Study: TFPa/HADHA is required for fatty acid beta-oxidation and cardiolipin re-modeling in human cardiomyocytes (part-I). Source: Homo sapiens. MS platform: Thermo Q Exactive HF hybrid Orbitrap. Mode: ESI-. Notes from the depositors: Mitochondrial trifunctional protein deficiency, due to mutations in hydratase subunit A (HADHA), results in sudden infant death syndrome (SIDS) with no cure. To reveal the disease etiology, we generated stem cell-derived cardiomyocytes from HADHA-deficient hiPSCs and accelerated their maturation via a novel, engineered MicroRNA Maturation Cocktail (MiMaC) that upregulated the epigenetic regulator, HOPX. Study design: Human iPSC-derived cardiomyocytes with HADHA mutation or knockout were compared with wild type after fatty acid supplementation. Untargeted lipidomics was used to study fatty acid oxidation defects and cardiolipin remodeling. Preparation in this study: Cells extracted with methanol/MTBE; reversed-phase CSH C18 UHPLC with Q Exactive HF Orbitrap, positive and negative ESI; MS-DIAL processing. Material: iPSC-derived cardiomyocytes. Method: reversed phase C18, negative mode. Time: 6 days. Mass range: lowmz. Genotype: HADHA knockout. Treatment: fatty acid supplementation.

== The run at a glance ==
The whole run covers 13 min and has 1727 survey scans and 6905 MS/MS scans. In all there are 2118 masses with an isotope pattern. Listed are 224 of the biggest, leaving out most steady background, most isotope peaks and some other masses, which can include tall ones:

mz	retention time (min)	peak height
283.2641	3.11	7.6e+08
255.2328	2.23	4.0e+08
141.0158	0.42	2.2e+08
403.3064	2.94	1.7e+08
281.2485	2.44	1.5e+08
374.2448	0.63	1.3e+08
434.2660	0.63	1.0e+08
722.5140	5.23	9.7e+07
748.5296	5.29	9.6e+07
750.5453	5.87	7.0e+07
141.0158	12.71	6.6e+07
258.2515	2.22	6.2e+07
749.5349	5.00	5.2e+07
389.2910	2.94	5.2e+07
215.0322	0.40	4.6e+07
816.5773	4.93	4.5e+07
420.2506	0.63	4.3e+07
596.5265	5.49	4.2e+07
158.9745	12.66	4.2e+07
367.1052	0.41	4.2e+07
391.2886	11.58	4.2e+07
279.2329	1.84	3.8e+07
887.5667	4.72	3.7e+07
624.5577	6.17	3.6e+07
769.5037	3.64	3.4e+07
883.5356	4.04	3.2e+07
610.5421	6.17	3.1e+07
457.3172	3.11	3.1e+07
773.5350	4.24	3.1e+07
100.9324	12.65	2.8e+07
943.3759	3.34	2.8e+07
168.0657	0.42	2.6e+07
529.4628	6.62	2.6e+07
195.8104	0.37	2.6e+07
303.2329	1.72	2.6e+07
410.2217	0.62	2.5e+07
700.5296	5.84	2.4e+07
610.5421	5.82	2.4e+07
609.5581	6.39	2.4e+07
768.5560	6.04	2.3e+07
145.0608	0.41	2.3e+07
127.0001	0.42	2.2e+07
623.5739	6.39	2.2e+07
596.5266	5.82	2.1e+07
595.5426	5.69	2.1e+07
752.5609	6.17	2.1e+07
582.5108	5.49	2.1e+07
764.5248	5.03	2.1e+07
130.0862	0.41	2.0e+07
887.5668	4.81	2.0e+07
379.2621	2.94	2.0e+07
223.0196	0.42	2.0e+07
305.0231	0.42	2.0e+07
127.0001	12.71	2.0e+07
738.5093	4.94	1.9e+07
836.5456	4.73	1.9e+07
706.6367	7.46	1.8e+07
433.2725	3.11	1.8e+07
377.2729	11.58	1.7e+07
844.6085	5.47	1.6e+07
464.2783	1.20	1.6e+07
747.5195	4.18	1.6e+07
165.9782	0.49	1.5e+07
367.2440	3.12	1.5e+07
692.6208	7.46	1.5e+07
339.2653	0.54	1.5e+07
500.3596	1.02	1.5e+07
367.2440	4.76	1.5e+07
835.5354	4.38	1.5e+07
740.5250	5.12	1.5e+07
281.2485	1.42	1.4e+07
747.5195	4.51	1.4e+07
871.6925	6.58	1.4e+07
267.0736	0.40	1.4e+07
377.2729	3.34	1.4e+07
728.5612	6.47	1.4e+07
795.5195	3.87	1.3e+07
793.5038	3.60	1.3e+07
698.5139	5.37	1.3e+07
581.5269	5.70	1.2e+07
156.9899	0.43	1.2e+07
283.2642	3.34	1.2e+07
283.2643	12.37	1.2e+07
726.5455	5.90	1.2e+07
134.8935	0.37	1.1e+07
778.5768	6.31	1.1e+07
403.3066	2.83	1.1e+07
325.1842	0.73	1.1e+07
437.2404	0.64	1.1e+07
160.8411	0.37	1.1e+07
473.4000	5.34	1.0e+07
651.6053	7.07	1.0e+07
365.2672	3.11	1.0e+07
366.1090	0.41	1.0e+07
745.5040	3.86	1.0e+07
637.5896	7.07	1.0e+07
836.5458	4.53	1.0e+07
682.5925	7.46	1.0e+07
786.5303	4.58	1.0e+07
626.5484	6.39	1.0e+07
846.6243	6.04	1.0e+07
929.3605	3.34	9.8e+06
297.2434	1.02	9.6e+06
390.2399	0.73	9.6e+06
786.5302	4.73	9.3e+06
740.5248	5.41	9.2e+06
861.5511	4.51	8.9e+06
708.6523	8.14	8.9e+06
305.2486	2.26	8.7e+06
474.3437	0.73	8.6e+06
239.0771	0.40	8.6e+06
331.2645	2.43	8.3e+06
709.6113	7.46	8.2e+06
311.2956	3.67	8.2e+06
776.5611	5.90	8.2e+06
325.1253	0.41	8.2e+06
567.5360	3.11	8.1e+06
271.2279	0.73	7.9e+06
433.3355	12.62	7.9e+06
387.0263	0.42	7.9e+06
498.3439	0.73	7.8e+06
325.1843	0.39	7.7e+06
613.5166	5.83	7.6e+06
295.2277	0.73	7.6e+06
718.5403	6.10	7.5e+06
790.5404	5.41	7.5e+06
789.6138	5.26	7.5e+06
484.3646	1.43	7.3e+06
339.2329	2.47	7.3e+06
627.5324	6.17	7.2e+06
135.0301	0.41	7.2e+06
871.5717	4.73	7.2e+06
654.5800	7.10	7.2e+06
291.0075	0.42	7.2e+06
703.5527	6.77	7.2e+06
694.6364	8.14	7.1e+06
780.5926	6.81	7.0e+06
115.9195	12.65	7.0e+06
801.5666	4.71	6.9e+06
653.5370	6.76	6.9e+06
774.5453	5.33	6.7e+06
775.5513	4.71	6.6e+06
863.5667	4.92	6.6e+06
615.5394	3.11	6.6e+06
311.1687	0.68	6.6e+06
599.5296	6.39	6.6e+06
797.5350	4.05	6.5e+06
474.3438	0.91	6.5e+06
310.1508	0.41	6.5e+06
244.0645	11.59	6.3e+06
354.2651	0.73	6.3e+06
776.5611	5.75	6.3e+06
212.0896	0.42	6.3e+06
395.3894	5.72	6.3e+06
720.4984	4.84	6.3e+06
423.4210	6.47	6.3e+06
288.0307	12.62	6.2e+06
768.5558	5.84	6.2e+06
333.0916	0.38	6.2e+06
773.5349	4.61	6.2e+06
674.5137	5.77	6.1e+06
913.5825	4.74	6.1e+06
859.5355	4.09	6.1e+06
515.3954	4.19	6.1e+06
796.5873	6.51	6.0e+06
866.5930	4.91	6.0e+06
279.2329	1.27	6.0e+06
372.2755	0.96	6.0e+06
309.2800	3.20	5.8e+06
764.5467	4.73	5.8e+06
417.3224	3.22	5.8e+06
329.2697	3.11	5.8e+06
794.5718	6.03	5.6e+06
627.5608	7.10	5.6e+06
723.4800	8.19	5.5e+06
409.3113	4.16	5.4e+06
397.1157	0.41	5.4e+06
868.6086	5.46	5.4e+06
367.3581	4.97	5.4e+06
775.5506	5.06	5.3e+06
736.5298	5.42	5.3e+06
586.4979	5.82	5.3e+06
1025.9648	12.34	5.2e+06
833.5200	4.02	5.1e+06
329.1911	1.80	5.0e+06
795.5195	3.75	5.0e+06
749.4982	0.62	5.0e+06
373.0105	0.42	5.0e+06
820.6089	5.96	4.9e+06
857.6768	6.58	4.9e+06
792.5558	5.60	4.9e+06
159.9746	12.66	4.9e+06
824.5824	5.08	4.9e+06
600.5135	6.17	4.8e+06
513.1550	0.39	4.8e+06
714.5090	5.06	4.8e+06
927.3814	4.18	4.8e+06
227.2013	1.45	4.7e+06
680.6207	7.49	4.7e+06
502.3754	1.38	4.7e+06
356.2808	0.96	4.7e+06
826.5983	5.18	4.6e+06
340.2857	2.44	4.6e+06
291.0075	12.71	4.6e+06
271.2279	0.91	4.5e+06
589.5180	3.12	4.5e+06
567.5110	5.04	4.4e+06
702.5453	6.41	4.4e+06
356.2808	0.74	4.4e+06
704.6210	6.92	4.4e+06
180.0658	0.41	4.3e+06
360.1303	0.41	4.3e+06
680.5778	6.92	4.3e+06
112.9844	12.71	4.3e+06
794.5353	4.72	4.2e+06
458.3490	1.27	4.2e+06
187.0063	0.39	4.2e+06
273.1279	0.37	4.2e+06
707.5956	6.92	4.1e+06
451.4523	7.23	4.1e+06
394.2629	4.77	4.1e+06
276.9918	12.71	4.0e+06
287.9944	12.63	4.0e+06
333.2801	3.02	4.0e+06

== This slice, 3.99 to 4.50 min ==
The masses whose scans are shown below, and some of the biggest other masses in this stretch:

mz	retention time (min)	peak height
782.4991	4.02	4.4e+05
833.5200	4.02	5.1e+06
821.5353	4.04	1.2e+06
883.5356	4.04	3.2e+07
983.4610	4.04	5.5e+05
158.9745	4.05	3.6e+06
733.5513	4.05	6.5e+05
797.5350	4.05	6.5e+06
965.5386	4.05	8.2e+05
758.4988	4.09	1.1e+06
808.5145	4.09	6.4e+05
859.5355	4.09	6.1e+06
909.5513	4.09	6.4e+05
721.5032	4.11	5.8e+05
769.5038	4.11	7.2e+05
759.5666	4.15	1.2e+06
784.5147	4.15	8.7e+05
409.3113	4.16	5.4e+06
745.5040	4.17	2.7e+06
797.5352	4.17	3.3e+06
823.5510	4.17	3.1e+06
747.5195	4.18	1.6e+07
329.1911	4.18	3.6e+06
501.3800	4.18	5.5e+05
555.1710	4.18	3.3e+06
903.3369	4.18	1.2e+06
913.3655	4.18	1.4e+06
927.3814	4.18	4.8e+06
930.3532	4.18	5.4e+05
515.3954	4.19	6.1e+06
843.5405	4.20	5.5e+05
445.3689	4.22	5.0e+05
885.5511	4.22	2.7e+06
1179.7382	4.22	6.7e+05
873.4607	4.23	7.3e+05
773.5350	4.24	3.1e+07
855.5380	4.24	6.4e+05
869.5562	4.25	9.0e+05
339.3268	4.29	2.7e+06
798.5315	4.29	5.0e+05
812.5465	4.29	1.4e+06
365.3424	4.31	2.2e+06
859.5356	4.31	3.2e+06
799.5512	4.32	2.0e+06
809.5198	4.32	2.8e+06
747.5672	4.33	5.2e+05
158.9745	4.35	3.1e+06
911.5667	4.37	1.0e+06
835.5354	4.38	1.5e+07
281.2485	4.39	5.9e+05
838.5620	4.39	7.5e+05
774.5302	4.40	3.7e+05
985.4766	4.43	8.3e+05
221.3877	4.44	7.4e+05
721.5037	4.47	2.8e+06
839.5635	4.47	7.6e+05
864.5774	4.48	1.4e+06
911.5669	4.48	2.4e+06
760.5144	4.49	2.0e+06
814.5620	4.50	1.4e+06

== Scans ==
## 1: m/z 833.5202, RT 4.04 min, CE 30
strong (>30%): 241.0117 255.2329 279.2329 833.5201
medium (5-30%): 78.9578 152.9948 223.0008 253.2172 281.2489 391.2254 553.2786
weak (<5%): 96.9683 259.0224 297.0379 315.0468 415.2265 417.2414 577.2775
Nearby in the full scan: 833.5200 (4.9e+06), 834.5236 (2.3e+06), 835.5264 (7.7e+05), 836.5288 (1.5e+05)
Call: PI 16:0_18:2, C43H79O13P, [M-H]-; phosphatidylinositol by its class-specific fragments.

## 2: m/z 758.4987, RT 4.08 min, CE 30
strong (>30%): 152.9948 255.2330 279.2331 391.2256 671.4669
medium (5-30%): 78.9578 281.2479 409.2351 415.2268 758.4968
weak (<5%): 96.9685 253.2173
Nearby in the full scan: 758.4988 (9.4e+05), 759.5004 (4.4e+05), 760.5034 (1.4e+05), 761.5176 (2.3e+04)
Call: The fragments point to phosphatidylserine: PS 16:0_18:2, C40H74NO10P, [M-H]-.

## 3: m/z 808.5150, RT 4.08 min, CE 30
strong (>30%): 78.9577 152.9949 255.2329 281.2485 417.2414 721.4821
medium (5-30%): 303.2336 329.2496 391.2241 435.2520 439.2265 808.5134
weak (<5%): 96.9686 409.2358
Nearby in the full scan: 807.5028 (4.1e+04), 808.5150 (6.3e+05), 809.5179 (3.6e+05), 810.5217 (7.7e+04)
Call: Lipid: PS 38:5 (C44H76NO10P, [M-H]-).

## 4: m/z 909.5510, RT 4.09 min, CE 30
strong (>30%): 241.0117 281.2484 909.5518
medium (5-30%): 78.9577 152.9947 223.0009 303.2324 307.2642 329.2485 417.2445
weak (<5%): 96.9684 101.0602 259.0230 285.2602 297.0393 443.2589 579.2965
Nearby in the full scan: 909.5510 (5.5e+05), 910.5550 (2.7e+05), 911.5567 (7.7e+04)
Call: Lipid: PI 40:6 (C49H83O13P, [M-H]-). Only the total of carbons and double bonds is known.

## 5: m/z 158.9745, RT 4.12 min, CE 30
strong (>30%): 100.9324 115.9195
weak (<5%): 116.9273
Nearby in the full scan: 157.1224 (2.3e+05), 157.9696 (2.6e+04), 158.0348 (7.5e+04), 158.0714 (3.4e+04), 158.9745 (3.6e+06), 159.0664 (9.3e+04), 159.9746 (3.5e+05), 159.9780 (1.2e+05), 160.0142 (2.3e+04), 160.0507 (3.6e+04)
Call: Reads as inorganic or metal-containing ion.

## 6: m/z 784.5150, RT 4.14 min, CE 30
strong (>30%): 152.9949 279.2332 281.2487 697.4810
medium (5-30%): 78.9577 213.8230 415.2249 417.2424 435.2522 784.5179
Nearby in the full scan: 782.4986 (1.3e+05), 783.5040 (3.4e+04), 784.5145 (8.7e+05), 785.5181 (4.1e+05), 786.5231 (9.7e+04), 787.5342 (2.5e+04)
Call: Level 3: PS 18:1_18:2 | C42H76NO10P | [M-H]-. Double-bond positions are not determined.

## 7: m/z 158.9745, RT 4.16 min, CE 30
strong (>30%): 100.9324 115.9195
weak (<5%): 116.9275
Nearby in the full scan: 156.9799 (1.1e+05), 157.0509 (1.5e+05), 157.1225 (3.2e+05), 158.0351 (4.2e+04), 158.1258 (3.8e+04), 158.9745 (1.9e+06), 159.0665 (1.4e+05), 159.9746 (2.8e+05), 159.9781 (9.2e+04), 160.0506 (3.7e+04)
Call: Reads as inorganic or metal-containing ion.

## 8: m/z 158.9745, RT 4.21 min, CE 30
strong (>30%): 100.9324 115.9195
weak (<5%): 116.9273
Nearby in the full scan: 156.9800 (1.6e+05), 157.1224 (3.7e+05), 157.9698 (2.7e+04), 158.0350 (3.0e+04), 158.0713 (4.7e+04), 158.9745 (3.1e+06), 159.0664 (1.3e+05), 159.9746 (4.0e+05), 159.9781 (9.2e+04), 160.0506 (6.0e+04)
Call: Reads as inorganic or metal-containing ion.

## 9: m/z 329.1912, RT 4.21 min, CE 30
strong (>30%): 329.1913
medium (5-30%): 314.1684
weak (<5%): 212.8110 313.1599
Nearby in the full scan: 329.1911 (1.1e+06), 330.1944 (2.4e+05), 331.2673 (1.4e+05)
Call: [M-H]- of C24H26O; best candidate, uncertain: 2,4-Bis(1-methyl-1-phenylethyl)phenol, CC(C)(c1ccccc1)c1ccc(O)c(C(C)(C)c2ccccc2)c1. A better scan would help confirm this.
Chance of each structure for C24H26O [M-H]-:
  0.60 2,4-Bis(1-methyl-1-phenylethyl)phenol, CC(C)(c1ccccc1)c1ccc(O)c(C(C)(C)c2ccccc2)c1
  0.40 something else

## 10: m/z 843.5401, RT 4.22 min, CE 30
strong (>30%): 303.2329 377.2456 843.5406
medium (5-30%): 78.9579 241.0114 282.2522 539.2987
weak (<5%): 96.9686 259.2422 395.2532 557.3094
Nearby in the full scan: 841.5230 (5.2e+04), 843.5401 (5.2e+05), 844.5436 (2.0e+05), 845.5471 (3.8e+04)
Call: Composition C45H80O12P-; not identified further. Class: Glycerophospholipids.

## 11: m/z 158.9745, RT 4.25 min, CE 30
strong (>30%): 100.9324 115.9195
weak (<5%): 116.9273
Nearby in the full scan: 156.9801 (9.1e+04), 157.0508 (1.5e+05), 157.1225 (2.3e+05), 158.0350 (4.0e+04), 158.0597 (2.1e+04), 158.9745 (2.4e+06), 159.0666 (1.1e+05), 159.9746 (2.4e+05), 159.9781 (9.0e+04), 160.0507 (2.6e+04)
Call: Reads as inorganic or metal-containing ion.

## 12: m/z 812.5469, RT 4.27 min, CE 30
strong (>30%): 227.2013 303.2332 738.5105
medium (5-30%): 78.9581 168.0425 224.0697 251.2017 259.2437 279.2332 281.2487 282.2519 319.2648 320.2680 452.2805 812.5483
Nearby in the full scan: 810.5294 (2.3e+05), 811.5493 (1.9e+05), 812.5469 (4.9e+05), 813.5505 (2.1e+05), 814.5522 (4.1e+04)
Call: phosphatidylcholine; PC 34:4; C42H76NO8P; [M+CH3COO]-. Sum composition; the individual chains are not resolved.

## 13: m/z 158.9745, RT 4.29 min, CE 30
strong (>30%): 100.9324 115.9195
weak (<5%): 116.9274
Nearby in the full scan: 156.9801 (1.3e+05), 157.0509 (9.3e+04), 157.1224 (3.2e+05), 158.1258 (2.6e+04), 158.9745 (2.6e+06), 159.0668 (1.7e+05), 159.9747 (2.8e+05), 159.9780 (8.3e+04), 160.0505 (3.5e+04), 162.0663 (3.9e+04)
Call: Reads as inorganic or metal-containing ion.

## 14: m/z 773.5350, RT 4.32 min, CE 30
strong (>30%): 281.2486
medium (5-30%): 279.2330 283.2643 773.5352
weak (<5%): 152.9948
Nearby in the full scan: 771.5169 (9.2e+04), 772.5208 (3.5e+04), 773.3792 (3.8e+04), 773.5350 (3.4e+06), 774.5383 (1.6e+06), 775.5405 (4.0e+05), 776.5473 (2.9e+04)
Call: Level 3: PG 18:1_18:1 | C42H79O10P | [M-H]-. Chain lengths come from the fragments; sn-positions and double-bond positions are open.

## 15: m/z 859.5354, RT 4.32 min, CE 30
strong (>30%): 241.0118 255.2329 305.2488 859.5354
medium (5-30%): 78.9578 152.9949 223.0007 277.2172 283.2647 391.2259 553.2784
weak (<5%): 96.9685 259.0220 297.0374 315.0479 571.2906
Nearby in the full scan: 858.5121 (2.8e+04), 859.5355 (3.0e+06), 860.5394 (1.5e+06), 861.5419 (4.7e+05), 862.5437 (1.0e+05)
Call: Level 3: PI 16:0_20:3 | C45H81O13P | [M-H]-.

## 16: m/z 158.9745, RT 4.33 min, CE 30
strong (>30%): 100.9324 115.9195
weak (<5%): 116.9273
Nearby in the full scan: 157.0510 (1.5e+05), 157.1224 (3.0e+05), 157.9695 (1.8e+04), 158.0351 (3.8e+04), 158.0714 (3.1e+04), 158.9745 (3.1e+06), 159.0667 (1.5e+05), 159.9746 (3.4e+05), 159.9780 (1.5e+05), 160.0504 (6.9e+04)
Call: Reads as inorganic or metal-containing ion.

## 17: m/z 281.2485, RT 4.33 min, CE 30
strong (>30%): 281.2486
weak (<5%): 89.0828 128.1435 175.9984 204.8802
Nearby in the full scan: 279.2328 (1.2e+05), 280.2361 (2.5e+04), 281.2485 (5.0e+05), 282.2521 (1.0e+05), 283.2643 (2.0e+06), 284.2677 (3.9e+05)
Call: Composition C18H33O2-; not identified further. May be an in-source fragment.

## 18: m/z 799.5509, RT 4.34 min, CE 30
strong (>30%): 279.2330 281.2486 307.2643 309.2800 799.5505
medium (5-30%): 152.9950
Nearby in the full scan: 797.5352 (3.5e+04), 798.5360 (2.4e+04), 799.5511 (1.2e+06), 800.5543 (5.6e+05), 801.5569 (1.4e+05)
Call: Fragments are those of a phosphatidylglycerol (or its isomer BMP). Mass fits PG 18:1_20:2, C44H81O10P, as [M-H]-.

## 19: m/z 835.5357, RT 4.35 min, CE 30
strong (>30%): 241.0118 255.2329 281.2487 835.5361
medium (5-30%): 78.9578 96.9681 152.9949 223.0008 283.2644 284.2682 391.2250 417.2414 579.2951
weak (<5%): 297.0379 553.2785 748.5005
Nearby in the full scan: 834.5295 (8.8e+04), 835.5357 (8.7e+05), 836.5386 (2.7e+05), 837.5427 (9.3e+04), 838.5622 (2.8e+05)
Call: Fragments are those of a phosphatidylinositol. Mass fits PI 16:0_18:1, C43H81O13P, as [M-H]-.

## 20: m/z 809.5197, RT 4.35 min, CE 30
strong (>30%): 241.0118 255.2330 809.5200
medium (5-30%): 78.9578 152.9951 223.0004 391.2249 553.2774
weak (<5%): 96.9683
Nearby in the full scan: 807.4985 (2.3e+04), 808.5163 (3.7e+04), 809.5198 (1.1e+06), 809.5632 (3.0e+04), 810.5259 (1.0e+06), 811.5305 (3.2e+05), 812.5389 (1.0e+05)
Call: Lipid: PI 16:0_16:0 (C41H79O13P, [M-H]-).

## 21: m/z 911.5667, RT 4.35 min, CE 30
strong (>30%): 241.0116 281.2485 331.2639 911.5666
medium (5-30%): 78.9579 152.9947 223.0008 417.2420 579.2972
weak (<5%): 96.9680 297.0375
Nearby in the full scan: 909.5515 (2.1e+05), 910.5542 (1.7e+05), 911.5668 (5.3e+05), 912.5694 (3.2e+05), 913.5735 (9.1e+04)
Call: [M-H]- of PI 18:1_22:4, C49H85O13P (rule-based lipid annotation).

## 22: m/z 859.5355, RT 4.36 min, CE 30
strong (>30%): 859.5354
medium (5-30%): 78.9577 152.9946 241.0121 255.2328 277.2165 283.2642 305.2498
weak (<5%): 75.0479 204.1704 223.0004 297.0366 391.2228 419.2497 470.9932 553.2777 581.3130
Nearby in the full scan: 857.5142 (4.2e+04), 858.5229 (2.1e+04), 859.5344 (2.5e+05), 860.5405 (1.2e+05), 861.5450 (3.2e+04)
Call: phosphatidylinositol; PI 36:3; C45H81O13P; [M-H]-.

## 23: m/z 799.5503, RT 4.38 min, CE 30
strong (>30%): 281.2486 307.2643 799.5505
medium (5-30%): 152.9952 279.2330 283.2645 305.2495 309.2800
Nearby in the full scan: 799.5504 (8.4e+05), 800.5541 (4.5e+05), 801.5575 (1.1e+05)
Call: PG 18:1_20:2, C44H81O10P, [M-H]-; phosphatidylglycerol (or its isomer BMP) by its class-specific fragments.

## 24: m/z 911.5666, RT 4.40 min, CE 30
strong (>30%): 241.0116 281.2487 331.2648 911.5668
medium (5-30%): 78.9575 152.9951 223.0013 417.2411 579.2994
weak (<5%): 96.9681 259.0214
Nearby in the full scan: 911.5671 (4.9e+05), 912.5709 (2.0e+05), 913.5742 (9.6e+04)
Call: PI 18:1_22:4, C49H85O13P, [M-H]-; phosphatidylinositol by its class-specific fragments.

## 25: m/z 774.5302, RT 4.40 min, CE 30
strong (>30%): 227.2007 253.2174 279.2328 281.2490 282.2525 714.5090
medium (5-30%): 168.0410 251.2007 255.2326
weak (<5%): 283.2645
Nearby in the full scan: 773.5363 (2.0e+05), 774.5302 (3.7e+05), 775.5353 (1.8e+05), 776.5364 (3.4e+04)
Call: [M+HCOO]- of PC 32:2, C40H76NO8P (rule-based lipid annotation).

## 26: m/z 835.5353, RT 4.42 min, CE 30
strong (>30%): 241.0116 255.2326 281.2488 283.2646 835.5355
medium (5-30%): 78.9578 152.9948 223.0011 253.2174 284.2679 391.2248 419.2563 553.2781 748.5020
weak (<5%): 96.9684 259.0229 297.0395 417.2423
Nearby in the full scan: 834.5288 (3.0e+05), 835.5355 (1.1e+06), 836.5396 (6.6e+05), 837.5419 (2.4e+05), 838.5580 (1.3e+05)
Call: Level 3: PI 34:1 | C43H81O13P | [M-H]-. Only the total of carbons and double bonds is known.

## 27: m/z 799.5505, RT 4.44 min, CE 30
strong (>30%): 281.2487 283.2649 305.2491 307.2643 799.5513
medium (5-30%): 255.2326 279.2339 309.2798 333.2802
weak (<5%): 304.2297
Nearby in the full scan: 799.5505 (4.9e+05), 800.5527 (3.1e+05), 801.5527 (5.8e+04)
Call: Lipid: PG 38:3 (C44H81O10P, [M-H]-).

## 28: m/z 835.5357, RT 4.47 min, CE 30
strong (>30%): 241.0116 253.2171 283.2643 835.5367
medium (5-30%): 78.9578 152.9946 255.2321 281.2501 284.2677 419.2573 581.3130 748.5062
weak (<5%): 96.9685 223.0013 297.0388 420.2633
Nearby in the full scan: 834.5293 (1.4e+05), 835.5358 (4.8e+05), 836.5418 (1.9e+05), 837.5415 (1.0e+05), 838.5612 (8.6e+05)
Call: PI 16:1_18:0, C43H81O13P, [M-H]-; phosphatidylinositol by its class-specific fragments. Chain lengths come from the fragments; sn-positions and double-bond positions are open.

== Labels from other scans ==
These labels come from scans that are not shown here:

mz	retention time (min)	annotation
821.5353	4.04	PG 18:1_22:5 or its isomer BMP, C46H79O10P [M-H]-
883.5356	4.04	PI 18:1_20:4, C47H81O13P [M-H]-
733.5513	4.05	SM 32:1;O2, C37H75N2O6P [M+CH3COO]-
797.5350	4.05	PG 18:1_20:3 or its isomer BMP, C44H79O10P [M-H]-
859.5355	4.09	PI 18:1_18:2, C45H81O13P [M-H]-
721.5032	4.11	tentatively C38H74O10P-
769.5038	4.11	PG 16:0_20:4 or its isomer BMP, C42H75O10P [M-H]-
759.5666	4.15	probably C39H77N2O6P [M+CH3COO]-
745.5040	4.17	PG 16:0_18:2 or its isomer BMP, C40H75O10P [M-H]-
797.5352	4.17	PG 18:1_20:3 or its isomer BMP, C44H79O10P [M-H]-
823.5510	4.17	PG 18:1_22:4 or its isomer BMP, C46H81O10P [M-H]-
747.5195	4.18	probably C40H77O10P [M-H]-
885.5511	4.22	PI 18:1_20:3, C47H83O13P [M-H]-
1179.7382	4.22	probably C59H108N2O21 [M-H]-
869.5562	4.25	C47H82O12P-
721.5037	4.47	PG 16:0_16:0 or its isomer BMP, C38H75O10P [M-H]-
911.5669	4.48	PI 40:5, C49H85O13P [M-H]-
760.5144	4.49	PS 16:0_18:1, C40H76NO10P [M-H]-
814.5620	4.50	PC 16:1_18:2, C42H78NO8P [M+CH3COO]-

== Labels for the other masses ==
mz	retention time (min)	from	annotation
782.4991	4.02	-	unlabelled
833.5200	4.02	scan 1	PI 16:0_18:2, C43H79O13P [M-H]-
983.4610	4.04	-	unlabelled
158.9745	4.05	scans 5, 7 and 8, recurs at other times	probably an inorganic or metal-containing ion (perhaps background, or a peak's tail)
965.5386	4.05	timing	probably [M-H+CH3COONa]- of the molecule that gives 883.5356 (PI 18:1_20:4)
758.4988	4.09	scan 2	PS 16:0_18:2, C40H74NO10P [M-H]-
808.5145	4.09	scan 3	PS 38:5, C44H76NO10P [M-H]-
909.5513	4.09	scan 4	PI 40:6, C49H83O13P [M-H]-
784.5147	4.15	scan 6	PS 18:1_18:2, C42H76NO10P [M-H]-
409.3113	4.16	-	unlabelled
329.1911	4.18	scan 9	tentatively 2,4-Bis(1-methyl-1-phenylethyl)phenol, C24H26O [M-H]-
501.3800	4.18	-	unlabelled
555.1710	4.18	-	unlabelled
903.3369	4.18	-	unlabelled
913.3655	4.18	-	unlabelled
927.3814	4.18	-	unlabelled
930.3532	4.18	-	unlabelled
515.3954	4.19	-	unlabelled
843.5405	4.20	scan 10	C45H80O12P-
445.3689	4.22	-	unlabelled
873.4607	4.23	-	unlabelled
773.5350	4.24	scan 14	PG 18:1_18:1 or its isomer BMP, C42H79O10P [M-H]-
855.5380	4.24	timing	probably [M-H+CH3COONa]- of the molecule that gives 773.5350 (PG 18:1_18:1 or its isomer BMP)
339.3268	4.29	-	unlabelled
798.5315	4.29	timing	probably [M+HCOO]- of the molecule that gives 812.5465 (PC 34:4)
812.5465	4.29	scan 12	PC 34:4, C42H76NO8P [M+CH3COO]-
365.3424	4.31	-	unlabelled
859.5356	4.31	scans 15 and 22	PI 16:0_20:3, C45H81O13P [M-H]-
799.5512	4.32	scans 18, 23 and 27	PG 18:1_20:2 or its isomer BMP, C44H81O10P [M-H]-
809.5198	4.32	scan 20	PI 16:0_16:0, C41H79O13P [M-H]-
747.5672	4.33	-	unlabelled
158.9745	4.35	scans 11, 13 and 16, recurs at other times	probably an inorganic or metal-containing ion (perhaps background, or a peak's tail)
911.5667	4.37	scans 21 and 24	PI 18:1_22:4, C49H85O13P [M-H]-
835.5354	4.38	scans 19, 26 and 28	PI 16:0_18:1, C43H81O13P [M-H]-
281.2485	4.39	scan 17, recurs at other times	probably C18H33O2- (perhaps background, or a peak's tail)
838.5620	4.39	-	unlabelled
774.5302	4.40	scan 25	PC 32:2, C40H76NO8P [M+HCOO]-
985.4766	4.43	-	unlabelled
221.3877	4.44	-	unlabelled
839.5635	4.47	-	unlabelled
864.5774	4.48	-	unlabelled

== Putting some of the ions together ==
- At 4.04 min, 2 masses probably come from one molecule, PI 18:1_20:4 (C47H81O13P): 883.5356 [M-H]- and 965.5386 [M-H+CH3COONa]-.
- At 4.24 min, 2 masses probably come from one molecule, PG 18:1_18:1 or its isomer BMP (C42H79O10P): 773.5350 [M-H]- and 855.5380 [M-H+CH3COONa]-.
- At 4.29 min, 2 masses probably come from one molecule, PC 34:4 (C42H76NO8P): 812.5465 [M+CH3COO]- and 798.5315 [M+HCOO]-.